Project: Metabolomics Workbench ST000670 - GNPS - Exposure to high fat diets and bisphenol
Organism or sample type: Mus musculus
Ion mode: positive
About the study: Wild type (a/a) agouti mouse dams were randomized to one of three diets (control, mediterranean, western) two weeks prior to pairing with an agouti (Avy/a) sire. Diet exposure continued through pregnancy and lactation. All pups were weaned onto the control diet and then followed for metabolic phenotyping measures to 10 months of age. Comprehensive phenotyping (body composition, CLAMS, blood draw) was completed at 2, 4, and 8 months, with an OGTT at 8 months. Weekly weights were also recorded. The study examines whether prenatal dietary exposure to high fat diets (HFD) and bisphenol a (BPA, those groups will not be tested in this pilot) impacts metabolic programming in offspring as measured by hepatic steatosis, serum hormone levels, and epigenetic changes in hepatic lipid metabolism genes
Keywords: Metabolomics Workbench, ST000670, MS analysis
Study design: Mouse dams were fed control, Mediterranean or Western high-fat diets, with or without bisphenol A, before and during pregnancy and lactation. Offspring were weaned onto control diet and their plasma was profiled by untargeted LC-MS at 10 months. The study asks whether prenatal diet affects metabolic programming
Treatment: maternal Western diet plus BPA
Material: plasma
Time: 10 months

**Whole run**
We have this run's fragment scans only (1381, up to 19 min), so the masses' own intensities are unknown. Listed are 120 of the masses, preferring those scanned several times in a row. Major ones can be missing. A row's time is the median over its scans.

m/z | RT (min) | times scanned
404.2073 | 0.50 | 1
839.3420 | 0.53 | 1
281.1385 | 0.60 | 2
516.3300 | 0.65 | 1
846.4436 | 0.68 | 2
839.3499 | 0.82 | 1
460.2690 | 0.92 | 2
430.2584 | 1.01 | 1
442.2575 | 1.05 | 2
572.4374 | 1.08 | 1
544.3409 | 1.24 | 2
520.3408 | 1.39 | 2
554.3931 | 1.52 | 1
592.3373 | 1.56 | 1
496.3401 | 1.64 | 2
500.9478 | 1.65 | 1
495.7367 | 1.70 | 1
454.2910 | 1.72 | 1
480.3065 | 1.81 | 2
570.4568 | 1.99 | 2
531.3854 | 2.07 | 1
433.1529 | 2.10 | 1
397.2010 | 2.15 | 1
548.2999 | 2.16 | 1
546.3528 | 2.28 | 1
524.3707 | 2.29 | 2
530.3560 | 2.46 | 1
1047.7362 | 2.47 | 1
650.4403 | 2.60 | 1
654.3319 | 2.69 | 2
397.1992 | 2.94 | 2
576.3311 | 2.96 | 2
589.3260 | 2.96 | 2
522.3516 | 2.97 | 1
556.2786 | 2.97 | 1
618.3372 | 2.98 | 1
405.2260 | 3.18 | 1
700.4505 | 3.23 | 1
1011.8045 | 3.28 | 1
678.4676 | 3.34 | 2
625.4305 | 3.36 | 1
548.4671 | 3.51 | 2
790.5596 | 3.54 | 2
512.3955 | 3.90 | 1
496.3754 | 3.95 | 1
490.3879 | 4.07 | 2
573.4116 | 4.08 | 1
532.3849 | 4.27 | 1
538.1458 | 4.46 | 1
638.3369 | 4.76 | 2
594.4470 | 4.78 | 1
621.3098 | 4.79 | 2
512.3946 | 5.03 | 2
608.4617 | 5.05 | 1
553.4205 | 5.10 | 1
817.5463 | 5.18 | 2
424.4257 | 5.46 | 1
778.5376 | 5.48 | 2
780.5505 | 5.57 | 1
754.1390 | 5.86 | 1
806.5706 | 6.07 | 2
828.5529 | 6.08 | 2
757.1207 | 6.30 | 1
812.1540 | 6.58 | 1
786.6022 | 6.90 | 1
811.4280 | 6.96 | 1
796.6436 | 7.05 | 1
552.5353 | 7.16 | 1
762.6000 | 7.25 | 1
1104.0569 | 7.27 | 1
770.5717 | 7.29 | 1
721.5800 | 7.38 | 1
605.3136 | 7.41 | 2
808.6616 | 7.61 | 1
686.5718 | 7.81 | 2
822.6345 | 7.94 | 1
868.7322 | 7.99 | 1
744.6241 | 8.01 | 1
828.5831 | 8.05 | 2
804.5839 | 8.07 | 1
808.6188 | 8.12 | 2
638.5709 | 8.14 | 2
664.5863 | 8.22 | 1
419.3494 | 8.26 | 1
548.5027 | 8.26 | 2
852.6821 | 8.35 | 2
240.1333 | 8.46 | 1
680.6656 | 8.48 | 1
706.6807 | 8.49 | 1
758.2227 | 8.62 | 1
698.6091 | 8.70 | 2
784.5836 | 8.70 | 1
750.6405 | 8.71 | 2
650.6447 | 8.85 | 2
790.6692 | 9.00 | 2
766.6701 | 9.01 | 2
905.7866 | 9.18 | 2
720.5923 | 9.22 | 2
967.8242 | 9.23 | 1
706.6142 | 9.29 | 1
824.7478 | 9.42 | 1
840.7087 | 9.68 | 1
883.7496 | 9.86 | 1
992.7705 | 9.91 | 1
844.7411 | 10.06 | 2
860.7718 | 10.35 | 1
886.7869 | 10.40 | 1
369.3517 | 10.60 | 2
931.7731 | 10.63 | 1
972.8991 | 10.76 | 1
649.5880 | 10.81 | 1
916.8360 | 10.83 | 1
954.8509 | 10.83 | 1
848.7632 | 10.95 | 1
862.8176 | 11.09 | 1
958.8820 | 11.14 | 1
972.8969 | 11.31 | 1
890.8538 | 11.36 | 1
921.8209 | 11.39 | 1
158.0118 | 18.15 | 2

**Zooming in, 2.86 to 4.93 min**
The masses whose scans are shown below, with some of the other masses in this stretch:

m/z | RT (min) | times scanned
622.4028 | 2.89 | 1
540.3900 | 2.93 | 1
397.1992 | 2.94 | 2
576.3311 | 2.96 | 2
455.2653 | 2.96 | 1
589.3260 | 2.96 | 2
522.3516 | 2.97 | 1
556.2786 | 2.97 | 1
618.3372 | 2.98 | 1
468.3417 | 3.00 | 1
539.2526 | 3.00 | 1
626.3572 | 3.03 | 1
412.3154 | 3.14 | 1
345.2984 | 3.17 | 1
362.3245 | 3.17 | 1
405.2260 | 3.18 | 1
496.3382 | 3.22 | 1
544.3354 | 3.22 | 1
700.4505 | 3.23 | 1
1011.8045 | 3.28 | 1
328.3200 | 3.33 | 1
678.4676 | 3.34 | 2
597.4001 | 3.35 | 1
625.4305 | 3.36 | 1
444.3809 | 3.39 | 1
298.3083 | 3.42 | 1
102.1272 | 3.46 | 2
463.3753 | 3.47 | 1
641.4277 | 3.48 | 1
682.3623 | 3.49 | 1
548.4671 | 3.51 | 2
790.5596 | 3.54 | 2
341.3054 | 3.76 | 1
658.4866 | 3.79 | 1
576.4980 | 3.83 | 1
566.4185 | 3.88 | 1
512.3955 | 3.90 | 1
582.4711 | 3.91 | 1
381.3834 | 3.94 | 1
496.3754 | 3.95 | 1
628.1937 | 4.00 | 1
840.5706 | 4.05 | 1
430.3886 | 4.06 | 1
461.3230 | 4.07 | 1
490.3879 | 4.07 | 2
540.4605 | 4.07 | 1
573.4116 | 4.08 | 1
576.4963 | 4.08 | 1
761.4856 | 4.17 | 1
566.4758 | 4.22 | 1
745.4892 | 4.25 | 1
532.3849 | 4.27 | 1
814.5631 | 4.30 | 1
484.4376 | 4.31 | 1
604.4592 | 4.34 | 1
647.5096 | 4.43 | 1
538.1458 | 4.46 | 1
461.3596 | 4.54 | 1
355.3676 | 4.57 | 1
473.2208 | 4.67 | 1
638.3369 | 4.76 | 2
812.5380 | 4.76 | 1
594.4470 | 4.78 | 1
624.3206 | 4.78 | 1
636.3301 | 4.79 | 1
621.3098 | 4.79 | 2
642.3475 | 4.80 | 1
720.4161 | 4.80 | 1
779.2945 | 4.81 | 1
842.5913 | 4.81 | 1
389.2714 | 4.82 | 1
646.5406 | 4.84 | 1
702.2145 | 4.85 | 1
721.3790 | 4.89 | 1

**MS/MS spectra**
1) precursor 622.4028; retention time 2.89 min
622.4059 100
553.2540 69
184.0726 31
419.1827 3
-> Ion formula probably C31H61NO9P+. A better scan would help confirm this.

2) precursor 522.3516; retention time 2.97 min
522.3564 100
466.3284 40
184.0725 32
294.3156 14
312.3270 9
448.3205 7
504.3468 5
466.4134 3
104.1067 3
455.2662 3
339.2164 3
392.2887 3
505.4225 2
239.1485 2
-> Ion formula probably C26H53NO7P+. A better scan would help confirm this.
Assigned peaks: 104.1067 = C5H14NO+ | 184.0725 = C5H15NO4P+ | 294.3156 = C20H40N+ | 312.3270 = C20H42NO+ | 448.3205 = C23H47NO5P+ (loss of C3H6O2) | 466.3284 = C23H49NO6P+ (loss of C3H4O) | 504.3468 = C26H51NO6P+ (loss of H2O) | 522.3564 = C26H53NO7P+ (precursor)

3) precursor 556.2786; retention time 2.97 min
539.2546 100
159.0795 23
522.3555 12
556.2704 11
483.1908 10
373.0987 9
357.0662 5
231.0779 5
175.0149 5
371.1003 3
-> Precursor loses NH3 to 539.2546. Ranked ion formulas (unconfirmed): C30H39FN3O6+ 0.15.

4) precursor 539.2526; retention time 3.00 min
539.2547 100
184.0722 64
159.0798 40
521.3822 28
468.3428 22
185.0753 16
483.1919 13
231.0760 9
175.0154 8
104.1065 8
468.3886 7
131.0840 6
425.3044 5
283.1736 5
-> Precursor loses C4H8 to 483.1919. By mass alone: 104.1065 C5H14NO+.

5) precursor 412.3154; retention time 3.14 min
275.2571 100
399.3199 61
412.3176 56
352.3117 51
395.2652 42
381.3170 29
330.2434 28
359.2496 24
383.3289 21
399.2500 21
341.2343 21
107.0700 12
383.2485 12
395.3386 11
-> By mass alone: 107.0700 C4H11O3+.

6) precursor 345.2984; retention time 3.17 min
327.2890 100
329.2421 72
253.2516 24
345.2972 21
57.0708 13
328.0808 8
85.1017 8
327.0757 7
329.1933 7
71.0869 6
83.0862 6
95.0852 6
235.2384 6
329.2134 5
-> Tentatively the lipid MG 17:0 (C20H40O4, [M+H]+).
Assigned peaks: 57.0708 = C4H9+ | 83.0862 = C6H11+ | 85.1017 = C6H13+ | 95.0852 = C7H11+ | 253.2516 = C17H33O+ (loss of C3H8O3) | 327.2890 = C20H39O3+ (loss of H2O) | 345.2972 = C20H41O4+ (precursor)

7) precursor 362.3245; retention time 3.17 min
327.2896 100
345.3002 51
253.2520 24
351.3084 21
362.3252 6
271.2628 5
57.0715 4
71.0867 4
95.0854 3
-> Comes out with scan 6, and the two masses fit one molecule, C20H40O4, as [M+H]+ there and [M+NH4]+ here. Likely the lipid MG 17:0 (C20H40O4, [M+NH4]+).
Assigned peaks: 253.2520 = C17H33O+ | 271.2628 = C17H35O2+ (loss of C3H9NO2) | 327.2896 = C20H39O3+ (loss of H2O + NH3) | 345.3002 = C20H41O4+ (loss of NH3) | 362.3252 = C20H44NO4+ (precursor)

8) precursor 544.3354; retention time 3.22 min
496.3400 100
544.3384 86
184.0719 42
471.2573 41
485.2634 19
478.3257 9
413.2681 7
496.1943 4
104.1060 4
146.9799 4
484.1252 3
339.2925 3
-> Tentatively the lipid LPC 18:1 (C26H52NO7P, [M+Na]+). A better scan would help confirm this.
Assigned peaks: 104.1060 = C5H14NO+ | 485.2634 = C23H43NaO7P+ (loss of C3H9N) | 496.3400 = C24H51NO7P+ (loss of C2HNa) | 544.3384 = C26H52NNaO7P+ (precursor)

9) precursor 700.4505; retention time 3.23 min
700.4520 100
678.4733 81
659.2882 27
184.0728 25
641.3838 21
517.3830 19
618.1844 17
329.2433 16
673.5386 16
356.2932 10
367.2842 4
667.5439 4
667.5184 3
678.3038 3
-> Ion formula probably C35H68NNaO9P+. Another ion of the same compound would help confirm this.

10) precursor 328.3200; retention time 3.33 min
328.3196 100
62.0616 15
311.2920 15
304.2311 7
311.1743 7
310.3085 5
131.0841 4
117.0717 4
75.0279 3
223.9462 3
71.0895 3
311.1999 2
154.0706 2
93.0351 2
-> Ion formula probably C20H42NO2+. A better scan would help confirm this.

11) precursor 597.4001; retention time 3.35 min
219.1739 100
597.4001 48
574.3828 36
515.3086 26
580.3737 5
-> Ion formula probably C34H53N4O5+.
Chance of each structure for C34H49N3O5 [M+NH4]+: Cn1c(=O)n(Cc2cc(C(C)(C)C)c(O)c(C(C)(C)C)c2)c(=O)n(Cc2cc(C(C)(C)C)c(O)c(C(C)(C)C)c2)c1=O, p=0.50 | something else, p=0.50
Assigned peaks: 219.1739 = C15H23O+ | 580.3737 = C34H50N3O5+ (loss of NH3) | 597.4001 = C34H53N4O5+ (precursor)

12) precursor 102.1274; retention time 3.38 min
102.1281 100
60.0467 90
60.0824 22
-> Ion formula probably C6H16N+.

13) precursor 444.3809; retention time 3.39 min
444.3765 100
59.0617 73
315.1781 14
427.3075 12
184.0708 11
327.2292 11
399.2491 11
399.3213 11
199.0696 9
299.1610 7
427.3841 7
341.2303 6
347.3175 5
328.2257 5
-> Precursor loses C2H7N to 399.3213. By mass alone: 59.0617 C2H7N2+. Ranked ion formulas (unconfirmed): C24H50N3O4+ 0.26.

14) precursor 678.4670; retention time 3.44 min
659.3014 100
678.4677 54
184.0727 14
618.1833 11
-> Ion formula probably C35H69NO9P+. A better scan would help confirm this. Some main peaks are unassigned, so the spectrum may be mixed.

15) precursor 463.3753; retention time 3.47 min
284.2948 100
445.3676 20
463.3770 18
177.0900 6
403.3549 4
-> Composition C29H51O4+; not identified further. A better scan would help confirm this.

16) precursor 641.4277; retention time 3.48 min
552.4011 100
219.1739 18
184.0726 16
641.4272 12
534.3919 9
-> Ranked ion formulas (unconfirmed): C36H57N4O6+ 0.22; C35H61O10+ 0.13.

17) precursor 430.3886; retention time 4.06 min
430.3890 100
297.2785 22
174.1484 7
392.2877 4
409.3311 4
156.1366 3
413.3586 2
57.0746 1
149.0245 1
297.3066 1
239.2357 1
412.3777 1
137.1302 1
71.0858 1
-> Ion C25H52NO4+, likely [M+H]+ of C25H51NO4; structure open. Likely class: Fatty Acyls. A better scan would help confirm this.
Assigned peaks: 174.1484 = C9H20NO2+ | 297.2785 = C19H37O2+ (loss of C6H15NO2) | 430.3890 = C25H52NO4+ (precursor)

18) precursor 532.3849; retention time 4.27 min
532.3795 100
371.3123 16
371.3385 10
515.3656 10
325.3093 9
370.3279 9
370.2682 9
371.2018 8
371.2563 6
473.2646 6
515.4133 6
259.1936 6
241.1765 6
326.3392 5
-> No annotation.

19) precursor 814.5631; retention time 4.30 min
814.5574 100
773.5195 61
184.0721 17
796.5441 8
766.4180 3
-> Ion formula probably C44H81NO10P+.
Chance of each structure: p-isopgf2-pc, CCCCCCCCCCCCCCCC(=O)OCC(COP(=O)([O-])OCC[N+](C)(C)C)OC(=O)CCCC=CCC1C(O)CC(O)C1C=CC(O)CCCCC as [M+H-H2O]+, p=0.16 | CCCCCCCCCCCCCCC=COCC(COP(=O)([O-])OCC[N+](C)(C)C)OC(=O)CCCC=CCC1C(=O)CC(O)C1C=CC(O)CCCCC as [M+H]+, p=0.03 | something else, p=0.81
Assigned peaks: 184.0721 = C5H15NO4P+ | 796.5441 = C44H79NO9P+ (loss of H2O) | 814.5574 = C44H81NO10P+ (precursor)

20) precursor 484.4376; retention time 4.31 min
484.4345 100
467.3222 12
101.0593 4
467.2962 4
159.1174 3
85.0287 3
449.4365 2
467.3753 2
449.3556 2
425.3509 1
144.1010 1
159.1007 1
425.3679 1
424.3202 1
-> By mass alone: 159.1174 C12H15+, 85.0287 C4H5O2+.

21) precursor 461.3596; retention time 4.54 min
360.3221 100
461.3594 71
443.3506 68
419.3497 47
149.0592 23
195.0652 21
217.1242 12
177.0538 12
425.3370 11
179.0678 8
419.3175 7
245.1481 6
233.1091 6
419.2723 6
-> Ion formula probably C29H49O4+. A better scan would help confirm this.
Chance of each structure for C29H48O4 [M+H]+: Cc1c(C)c2c(c(C(=O)O)c1O)CCC(C)(CCCC(C)CCCC(C)CCCC(C)C)O2, p=0.15 | Cc1c(O)c(C)c(C(=O)O)c2c1CCC(C)(CCCC(C)CCCC(C)CCCC(C)C)O2, p=0.13 | something else, p=0.72
Assigned peaks: 149.0592 = C9H9O2+ | 177.0538 = C10H9O3+ | 195.0652 = C10H11O4+ | 419.3175 = C26H43O4+ (loss of C3H6) | 419.3497 = C27H47O3+ (loss of C2H2O) | 443.3506 = C29H47O3+ (loss of H2O) | 461.3594 = C29H49O4+ (precursor)

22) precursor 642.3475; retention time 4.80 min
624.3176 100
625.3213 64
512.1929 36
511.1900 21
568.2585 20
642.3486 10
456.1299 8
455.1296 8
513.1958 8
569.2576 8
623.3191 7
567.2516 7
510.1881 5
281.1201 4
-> Precursor loses NH3 to 625.3213.

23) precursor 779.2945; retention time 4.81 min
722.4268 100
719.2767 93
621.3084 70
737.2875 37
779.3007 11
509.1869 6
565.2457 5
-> Precursor loses C2H2O to 737.2875, C2H4O2 to 719.2767.

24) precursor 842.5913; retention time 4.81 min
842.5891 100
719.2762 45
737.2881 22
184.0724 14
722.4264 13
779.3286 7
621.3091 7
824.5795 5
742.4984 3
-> Ion formula probably C46H85NO10P+.

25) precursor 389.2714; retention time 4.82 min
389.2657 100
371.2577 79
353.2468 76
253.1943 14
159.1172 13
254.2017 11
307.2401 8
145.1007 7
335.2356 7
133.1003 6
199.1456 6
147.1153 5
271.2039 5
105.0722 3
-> Ion formula probably C24H37O4+. Likely class: Steroids and steroid derivatives. A better scan would help confirm this.
Assigned peaks: 133.1003 = C10H13+ | 145.1007 = C11H13+ | 159.1172 = C12H15+ | 253.1943 = C19H25+ (loss of C5H12O4) | 271.2039 = C19H27O+ (loss of C5H10O3) | 307.2401 = C23H31+ | 335.2356 = C24H31O+ (loss of 3 H2O) | 353.2468 = C24H33O2+ (loss of 2 H2O) | 371.2577 = C24H35O3+ (loss of H2O) | 389.2657 = C24H37O4+ (precursor)

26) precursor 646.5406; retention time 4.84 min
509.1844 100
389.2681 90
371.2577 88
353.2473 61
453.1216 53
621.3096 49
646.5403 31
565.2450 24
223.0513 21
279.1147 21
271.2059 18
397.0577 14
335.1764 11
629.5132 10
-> Ion C40H72NO5+, likely [M+NH4]+ of C40H68O5; structure open. Some main peaks are unassigned, so the spectrum may be mixed.

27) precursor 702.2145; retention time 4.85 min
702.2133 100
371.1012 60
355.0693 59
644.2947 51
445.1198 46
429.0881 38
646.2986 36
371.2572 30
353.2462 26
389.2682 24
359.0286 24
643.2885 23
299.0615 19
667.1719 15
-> Likely siloxane background ion. A better scan would help confirm this.

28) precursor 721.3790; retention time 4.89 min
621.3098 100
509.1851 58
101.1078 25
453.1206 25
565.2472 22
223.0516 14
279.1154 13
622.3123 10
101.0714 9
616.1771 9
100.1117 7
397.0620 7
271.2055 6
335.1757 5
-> By mass alone: 101.1078 C5H13N2+, 101.0714 C4H9N2O+, 100.1117 C6H14N+.

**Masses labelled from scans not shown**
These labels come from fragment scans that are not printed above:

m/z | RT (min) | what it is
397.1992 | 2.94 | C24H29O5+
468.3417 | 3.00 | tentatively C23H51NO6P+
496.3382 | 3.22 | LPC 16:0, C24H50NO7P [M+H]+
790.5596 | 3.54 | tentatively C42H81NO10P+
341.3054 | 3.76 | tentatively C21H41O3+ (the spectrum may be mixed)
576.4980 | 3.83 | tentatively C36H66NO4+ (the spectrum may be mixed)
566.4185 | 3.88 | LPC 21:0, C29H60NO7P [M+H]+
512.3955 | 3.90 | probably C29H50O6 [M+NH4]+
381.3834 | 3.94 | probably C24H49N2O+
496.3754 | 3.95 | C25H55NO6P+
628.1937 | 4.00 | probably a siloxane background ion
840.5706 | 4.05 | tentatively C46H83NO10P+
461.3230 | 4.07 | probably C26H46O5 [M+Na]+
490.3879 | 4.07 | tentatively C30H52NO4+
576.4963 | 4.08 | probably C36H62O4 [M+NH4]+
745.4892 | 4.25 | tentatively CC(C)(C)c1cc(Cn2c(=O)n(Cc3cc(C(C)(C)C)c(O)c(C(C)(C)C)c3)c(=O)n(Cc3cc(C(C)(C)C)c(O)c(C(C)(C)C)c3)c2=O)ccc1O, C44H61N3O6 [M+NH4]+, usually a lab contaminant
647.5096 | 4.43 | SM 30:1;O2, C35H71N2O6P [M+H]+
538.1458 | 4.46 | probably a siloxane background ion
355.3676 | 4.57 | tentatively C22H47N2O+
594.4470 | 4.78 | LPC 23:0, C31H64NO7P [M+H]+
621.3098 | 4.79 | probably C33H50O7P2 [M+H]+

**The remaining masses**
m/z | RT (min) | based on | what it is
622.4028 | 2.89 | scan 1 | tentatively C31H61NO9P+
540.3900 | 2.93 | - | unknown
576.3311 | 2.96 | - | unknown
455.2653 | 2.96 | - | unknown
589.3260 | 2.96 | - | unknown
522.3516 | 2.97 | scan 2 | tentatively C26H53NO7P+
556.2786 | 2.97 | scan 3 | unknown
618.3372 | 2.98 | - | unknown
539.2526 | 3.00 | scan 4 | unknown
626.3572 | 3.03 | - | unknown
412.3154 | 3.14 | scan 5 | unknown
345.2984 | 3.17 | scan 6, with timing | probably [M+H]+ of the molecule that gives 362.3245 (likely MG 17:0)
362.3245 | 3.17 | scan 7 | likely MG 17:0, C20H40O4 [M+NH4]+
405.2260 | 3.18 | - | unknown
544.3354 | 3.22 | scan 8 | tentatively LPC 18:1, C26H52NO7P [M+Na]+
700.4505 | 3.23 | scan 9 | tentatively C35H68NNaO9P+
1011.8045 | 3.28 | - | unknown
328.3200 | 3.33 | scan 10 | tentatively C20H42NO2+
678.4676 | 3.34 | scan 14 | tentatively C35H69NO9P+ (the spectrum may be mixed)
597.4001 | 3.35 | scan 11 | tentatively C34H53N4O5+
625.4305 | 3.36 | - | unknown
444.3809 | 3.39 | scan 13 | unknown
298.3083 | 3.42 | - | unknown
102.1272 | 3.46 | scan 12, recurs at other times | tentatively C6H16N+ (perhaps background, or a peak's tail)
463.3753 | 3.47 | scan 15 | probably C29H51O4+
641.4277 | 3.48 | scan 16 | unknown
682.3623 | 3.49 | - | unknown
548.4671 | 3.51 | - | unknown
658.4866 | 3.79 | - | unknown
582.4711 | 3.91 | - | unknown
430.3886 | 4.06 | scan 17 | probably C25H51NO4 [M+H]+
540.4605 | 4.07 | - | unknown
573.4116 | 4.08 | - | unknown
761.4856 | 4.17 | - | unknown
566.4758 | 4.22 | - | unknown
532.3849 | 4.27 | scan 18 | unknown
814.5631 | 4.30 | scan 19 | tentatively C44H81NO10P+
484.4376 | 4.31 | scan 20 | unknown
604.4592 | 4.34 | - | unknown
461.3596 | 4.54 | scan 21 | tentatively C29H49O4+
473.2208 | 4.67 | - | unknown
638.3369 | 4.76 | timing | probably [M+NH4]+ of the molecule that gives 621.3098 (C33H50O7P2)
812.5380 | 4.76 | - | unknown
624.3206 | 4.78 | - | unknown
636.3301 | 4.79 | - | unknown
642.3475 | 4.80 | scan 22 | unknown
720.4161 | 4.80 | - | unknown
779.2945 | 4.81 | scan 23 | unknown
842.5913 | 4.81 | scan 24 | tentatively C46H85NO10P+
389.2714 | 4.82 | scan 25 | tentatively C24H37O4+
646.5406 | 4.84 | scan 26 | probably C40H68O5 [M+NH4]+ (the spectrum may be mixed)
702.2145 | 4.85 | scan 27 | probably a siloxane background ion
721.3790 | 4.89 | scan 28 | unknown

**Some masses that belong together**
- At 3.17 min, 2 masses probably come from one molecule, likely MG 17:0 (C20H40O4): 362.3245 [M+NH4]+ and 345.2984 [M+H]+.
- At 4.79 min, 2 masses probably come from one molecule, C33H50O7P2: 621.3098 [M+H]+ and 638.3369 [M+NH4]+.